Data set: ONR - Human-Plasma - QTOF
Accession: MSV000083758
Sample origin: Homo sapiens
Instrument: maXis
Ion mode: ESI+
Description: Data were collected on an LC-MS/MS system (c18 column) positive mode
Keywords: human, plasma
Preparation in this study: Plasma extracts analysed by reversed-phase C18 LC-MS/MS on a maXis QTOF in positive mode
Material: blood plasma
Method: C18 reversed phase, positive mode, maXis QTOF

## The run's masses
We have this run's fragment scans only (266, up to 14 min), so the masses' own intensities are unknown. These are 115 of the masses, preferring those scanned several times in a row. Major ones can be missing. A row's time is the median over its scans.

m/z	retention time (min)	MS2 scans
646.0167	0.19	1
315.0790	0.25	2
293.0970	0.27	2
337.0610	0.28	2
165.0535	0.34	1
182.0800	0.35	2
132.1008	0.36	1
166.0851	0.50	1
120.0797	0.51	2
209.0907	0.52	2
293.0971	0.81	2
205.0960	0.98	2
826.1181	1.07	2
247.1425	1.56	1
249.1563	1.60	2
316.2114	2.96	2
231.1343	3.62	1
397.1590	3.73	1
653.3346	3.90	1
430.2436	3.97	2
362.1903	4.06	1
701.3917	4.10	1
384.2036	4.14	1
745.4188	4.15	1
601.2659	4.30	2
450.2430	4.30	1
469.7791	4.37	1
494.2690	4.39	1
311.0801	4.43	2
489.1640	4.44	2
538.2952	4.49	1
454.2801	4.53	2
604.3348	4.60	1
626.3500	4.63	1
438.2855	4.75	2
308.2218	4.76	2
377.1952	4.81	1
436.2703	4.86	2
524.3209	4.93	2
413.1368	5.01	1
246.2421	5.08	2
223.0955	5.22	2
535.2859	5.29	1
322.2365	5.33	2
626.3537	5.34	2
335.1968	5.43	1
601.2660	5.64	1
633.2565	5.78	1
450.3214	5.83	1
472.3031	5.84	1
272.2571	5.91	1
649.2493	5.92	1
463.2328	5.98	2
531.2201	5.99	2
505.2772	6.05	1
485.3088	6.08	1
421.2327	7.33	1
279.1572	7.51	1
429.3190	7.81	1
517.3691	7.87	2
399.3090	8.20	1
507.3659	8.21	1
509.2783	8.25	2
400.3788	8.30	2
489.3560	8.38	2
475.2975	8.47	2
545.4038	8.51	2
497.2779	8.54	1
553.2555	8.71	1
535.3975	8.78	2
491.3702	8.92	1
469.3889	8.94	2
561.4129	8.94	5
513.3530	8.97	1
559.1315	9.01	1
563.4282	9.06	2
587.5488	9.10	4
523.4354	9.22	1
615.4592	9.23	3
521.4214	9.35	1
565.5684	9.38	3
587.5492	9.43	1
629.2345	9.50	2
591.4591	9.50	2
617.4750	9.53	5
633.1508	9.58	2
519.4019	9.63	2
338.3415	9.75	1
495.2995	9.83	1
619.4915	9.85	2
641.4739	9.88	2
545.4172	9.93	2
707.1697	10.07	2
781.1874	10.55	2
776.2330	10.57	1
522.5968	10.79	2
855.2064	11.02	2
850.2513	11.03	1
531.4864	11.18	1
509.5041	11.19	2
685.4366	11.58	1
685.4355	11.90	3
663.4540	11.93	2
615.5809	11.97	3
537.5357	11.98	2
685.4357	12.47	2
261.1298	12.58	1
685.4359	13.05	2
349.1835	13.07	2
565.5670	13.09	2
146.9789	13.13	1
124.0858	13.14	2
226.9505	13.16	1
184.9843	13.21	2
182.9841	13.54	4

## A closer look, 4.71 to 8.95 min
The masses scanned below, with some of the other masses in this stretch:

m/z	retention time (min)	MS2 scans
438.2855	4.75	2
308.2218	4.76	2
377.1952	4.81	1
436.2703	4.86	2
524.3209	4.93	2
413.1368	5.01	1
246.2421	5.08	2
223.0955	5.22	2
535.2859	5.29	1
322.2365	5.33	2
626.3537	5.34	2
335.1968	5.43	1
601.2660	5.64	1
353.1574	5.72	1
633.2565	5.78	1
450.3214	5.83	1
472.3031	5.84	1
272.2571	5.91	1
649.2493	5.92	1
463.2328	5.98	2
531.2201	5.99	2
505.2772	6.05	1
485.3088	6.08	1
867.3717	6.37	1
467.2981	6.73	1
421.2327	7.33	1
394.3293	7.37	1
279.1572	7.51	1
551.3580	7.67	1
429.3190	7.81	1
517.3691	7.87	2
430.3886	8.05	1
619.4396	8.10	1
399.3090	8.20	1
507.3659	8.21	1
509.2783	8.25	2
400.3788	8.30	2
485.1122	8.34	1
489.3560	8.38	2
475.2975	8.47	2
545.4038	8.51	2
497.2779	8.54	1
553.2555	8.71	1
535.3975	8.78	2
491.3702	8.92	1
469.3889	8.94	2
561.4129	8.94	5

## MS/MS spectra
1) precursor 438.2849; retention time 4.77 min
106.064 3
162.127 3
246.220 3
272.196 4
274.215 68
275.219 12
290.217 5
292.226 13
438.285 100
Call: Best ion formula, uncertain: C24H40NO6+.
Peak assignments: 106.064: C7H8N+; 162.127: C11H16N+; 246.220: C17H28N+; 272.196: C18H26NO+; 274.215: C18H28NO+; 292.226: C18H30NO2+; 438.285: precursor

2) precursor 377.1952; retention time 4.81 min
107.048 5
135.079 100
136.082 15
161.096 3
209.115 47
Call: Likely Bisphenol A bis(2,3-dihydroxypropyl) ether, CC(C)(c1ccc(OCC(O)CO)cc1)c1ccc(OCC(O)CO)cc1 (C21H28O6, [M+H]+). Likely class: Benzene and substituted derivatives.
Candidates for C21H28O6 [M+H]+, with the chance of each: Bisphenol A bis(2,3-dihydroxypropyl) ether, CC(C)(c1ccc(OCC(O)CO)cc1)c1ccc(OCC(O)CO)cc1: 0.85; none of these: 0.15
Peak assignments: 107.048: C7H7O+; 135.079: C9H11O+; 209.115: C12H17O3+ (*C(C)(C)c1ccc(OCC(O)CO)cc1)

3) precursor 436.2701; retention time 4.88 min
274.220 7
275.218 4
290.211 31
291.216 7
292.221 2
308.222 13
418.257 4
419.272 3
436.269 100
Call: C24H38NO6+; most likely C24H37NO6 as [M+H]+. No structure assigned. This scan alone may not settle the call.
Peak assignments: 275.218: C15H31O4+; 290.211: C18H28NO2+; 308.222: C18H30NO3+; 418.257: C24H36NO5+ (loss of H2O); 436.269: precursor

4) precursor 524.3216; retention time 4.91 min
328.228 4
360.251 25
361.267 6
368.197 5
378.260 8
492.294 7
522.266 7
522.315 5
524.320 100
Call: C28H46NO8+; most likely C28H45NO8 as [M+H]+. No structure assigned. This scan alone may not settle the call.
Peak assignments: 328.228: C21H30NO2+; 360.251: C22H34NO3+; 361.267: C23H37O3+; 378.260: C22H36NO4+; 492.294: C27H42NO7+ (loss of CH4O)

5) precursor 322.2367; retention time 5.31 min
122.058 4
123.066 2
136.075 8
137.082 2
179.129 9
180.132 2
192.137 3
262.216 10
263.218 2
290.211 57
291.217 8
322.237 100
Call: Tentatively methyl 12-(5-hydroxy-6-methyl-2-pyridinyl)dodecanoate, COC(=O)CCCCCCCCCCCc1ccc(O)c(C)n1 or a related isomer (C19H31NO3, [M+H]+).
Candidates for C19H31NO3 [M+H]+, with the chance of each: methyl 12-(5-hydroxy-6-methyl-2-pyridinyl)dodecanoate, COC(=O)CCCCCCCCCCCc1ccc(O)c(C)n1: 0.27; none of these: 0.73
Peak assignments: 122.058: C7H8NO+; 136.075: C8H10NO+; 192.137: C12H18NO+; 262.216: C17H28NO+ (loss of C2H4O2); 290.211: C18H28NO2+ (loss of CH4O); 322.237: precursor

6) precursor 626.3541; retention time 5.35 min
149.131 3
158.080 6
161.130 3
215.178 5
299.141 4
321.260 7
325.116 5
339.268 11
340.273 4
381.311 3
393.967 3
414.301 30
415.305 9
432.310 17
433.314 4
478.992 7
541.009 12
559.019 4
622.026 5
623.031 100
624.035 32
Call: C32H52NO11+; most likely C32H51NO11 as [M+H]+. No structure assigned. Much of the strong signal is not assigned to this ion.

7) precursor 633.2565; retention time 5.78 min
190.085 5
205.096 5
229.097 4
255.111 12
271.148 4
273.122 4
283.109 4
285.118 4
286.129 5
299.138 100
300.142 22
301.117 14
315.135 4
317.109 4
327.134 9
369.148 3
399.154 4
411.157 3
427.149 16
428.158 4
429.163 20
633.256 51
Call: Best ion formula, uncertain: C33H37N4O9+.
Peak assignments: 190.085: C11H12NO2+; 205.096: C11H13N2O2+; 255.111: C15H15N2O2+; 633.256: precursor

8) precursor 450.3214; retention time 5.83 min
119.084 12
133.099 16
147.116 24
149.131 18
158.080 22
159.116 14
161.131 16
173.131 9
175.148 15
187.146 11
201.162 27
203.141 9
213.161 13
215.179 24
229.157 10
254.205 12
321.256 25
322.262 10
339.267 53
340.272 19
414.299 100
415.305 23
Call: Glycoursodeoxycholic acid, CC(CCC(=O)NCC(=O)O)C1CCC2C3C(O)CC4CC(O)CCC4(C)C3CCC12C or a close isomer (C26H43NO5, [M+H]+). Likely class: Steroids and steroid derivatives.
Candidates for C26H43NO5 [M+H]+, with the chance of each: Glycoursodeoxycholic acid, CC(CCC(=O)NCC(=O)O)C1CCC2C3C(O)CC4CC(O)CCC4(C)C3CCC12C: 0.27; glycodeoxycholic acid, CC(CCC(=O)NCC(=O)O)C1CCC2C3CCC4CC(O)CCC4(C)C3CC(O)C12C: 0.05; none of these: 0.68
Peak assignments: 119.084: C9H11+; 133.099: C10H13+; 147.116: C11H15+; 149.131: C11H17+; 158.080: C7H12NO3+; 159.116: C12H15+; 161.131: C12H17+; 173.131: C13H17+; 175.148: C13H19+; 187.146: C14H19+; 201.162: C15H21+; 203.141: C14H19O+; 213.161: C16H21+; 215.179: C16H23+; 229.157: C16H21O+; 321.256: C24H33+; 339.267: C24H35O+; 414.299: C26H40NO3+ (loss of 2 H2O)

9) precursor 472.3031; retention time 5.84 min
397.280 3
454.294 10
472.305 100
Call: Elutes with scan 8, and the two masses fit one molecule, C26H43NO5, as [M+H]+ there and [M+Na]+ here. The ion is then C26H43NNaO5+.

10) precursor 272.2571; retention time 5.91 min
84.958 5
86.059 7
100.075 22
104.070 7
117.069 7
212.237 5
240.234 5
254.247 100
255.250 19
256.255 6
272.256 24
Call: C16H34NO2+; most likely C16H33NO2 as [M+H]+. No structure assigned.
Candidates for C16H33NO2 [M+H]+, with the chance of each: CCCCCCCCCCCCN1CCOC(O)C1 (in silico): 0.11; none of these: 0.89
Peak assignments: 86.059: C4H8NO+; 100.075: C5H10NO+; 104.070: C4H10NO2+; 212.237: C14H30N+ (loss of C2H4O2); 254.247: C16H32NO+ (loss of H2O); 272.256: precursor

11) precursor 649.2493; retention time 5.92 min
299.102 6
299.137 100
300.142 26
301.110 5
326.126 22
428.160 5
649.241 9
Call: Ranked ion formulas (unconfirmed): C32H41O14+ 0.23.

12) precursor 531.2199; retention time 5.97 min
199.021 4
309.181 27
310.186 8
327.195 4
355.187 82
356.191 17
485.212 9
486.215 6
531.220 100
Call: C26H36NaO10+; most likely C26H36O10 as [M+Na]+. No structure assigned.
Peak assignments: 485.212: C25H34NaO8+ (loss of CH2O2); 531.220: precursor

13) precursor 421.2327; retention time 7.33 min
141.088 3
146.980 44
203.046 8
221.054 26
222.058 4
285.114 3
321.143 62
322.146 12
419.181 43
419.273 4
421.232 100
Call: C18H39NaO7P+; most likely C18H39O7P as [M+Na]+. No structure assigned. Likely class: Organic phosphoric acids and derivatives. This scan alone may not settle the call.
Candidates for C18H39O7P [M+Na]+, with the chance of each: Tri(butoxyethyl)phosphate, CCCCOCCOP(=O)(OCCOCCCC)OCCOCCCC: 0.16; none of these: 0.84
Peak assignments: 146.980: C2H5NaO4P+; 321.143: C12H27NaO6P+; 421.232: precursor

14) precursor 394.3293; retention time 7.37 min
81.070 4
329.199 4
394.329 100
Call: Best ion formula, uncertain: C22H45NNaO3+. This ion alone may not settle the call.

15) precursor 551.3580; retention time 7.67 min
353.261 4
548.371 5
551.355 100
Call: Best ion formula, uncertain: C29H52NaO8+. This ion alone may not settle the call.

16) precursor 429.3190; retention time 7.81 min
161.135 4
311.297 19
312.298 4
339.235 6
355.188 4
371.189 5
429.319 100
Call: Best ion formula, uncertain: C24H45O6+. This scan alone may not settle the call.

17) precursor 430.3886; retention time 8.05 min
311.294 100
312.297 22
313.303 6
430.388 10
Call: Tentatively bis(2-hydroxyethyl)-methyl-(2-octadecanoyloxyethyl)azanium, CCCCCCCCCCCCCCCCCC(=O)OCC[N+](C)(CCO)CCO or a related isomer (C25H52NO4, [M]+).
Peak assignments: 311.294: C20H39O2+; 430.388: precursor

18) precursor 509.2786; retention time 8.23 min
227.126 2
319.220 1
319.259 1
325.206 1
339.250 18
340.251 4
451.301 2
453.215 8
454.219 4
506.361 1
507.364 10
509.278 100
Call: Best ion formula, uncertain: C29H43NaO4P+. This ion alone may not settle the call.

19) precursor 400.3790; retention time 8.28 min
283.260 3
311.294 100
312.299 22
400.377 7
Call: Best ion formula, uncertain: C24H50NO3+.
Candidates for C24H50NO3 [M]+, with the chance of each: 2-hydroxyethyl-dimethyl-(2-octadecanoyloxyethyl)azanium, CCCCCCCCCCCCCCCCCC(=O)OCC[N+](C)(C)CCO: 0.45; none of these: 0.55
Peak assignments: 311.294: C20H39O2+ (loss of C4H11NO); 400.377: precursor

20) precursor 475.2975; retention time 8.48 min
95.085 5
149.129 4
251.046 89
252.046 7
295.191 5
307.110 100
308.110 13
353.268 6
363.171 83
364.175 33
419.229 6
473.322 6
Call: C28H44O4P+; most likely C28H43O4P as [M+H]+. No structure assigned. Likely class: Organic phosphoric acids and derivatives.
Peak assignments: 95.085: C7H11+; 307.110: C16H20O4P+; 363.171: C20H28O4P+; 419.229: C24H36O4P+ (loss of C4H8)

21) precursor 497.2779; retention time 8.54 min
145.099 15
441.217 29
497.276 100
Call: Comes out with scan 20, and together they fit one molecule, C28H43O4P, as [M+H]+ there and [M+Na]+ here. From this scan alone: C24H41N4O5S+; most likely C24H40N4O5S as [M+H]+. No structure assigned. This scan alone may not settle the call.
Candidates for C24H40N4O5S [M+H]+, with the chance of each: Cc1c(C)c(S(=O)(=O)NC(N)=NCCCC(N)C(=O)OC(C)(C)C)c(C)c2c1OC(C)(C)CC2: 0.37; Cc1c(C)c(S(=O)(=O)NC(N)=NCCCCNC(=O)OC(C)(C)C)c(C)c2c1OC(C)(C)CC2: 0.04; none of these: 0.59
Peak assignments: 145.099: C11H13+; 441.217: C20H33N4O5S+ (loss of C4H8); 497.276: precursor

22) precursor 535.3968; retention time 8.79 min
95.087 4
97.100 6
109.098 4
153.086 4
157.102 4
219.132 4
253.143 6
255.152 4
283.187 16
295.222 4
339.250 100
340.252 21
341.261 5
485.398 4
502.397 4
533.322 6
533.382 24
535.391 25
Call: Fragments with one fitting formula: 97.100 C7H13+. Ranked ion formulas (unconfirmed): C30H56NaO6+ 0.08.

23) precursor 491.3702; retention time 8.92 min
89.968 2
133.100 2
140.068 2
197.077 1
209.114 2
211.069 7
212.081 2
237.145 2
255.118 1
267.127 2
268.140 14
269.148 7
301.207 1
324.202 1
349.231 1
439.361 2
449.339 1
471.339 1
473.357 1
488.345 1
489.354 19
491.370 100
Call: Best ion formula, uncertain: C30H51O5+. This scan alone may not settle the call.

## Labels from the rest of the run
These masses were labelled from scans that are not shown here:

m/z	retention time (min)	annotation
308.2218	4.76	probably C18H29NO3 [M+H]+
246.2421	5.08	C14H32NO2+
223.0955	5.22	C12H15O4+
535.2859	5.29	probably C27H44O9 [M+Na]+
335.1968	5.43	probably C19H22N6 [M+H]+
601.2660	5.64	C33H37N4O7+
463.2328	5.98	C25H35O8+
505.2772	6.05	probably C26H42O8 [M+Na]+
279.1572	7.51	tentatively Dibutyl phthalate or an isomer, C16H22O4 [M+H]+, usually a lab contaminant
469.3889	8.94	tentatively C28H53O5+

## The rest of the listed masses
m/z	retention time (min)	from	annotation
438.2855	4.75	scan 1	tentatively C24H40NO6+
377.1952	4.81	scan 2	likely Bisphenol A bis(2,3-dihydroxypropyl) ether, C21H28O6 [M+H]+, usually a lab contaminant
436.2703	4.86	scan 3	probably C24H37NO6 [M+H]+
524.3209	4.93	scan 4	probably C28H45NO8 [M+H]+
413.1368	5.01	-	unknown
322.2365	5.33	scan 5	tentatively methyl 12-(5-hydroxy-6-methyl-2-pyridinyl)dodecanoate or an isomer, C19H31NO3 [M+H]+
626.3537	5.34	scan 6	probably C32H51NO11 [M+H]+ (the spectrum may be mixed)
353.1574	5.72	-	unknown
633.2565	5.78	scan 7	tentatively C33H37N4O9+
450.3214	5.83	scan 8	Glycoursodeoxycholic acid or an isomer, C26H43NO5 [M+H]+
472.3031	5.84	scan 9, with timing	probably [M+Na]+ of the molecule that gives 450.3214 (Glycoursodeoxycholic acid or an isomer)
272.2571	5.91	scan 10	probably C16H33NO2 [M+H]+
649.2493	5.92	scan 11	unknown
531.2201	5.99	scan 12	probably C26H36O10 [M+Na]+
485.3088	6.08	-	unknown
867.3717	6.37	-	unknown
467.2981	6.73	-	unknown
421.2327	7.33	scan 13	probably C18H39O7P [M+Na]+
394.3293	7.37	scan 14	tentatively C22H45NNaO3+
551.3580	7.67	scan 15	tentatively C29H52NaO8+
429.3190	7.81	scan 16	tentatively C24H45O6+
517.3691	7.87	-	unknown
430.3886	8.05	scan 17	tentatively bis(2-hydroxyethyl)-methyl-(2-octadecanoyloxyethyl)azanium or an isomer, C25H52NO4 [M]+, usually a lab contaminant
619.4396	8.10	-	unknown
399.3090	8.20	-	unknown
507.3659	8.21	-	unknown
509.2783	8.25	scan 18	tentatively C29H43NaO4P+
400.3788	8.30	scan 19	tentatively C24H50NO3+
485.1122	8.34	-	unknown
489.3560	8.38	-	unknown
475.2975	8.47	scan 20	probably C28H43O4P [M+H]+
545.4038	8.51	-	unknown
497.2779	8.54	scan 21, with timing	probably C24H40N4O5S [M+H]+, though it may just be [M+Na]+ of the molecule that gives 475.2975 (C28H43O4P)
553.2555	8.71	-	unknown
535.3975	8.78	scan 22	unknown
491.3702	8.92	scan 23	tentatively C30H51O5+
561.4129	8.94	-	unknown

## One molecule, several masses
- At 5.83 min, 2 masses probably come from one molecule, Glycoursodeoxycholic acid or an isomer (C26H43NO5): 450.3214 [M+H]+ and 472.3031 [M+Na]+.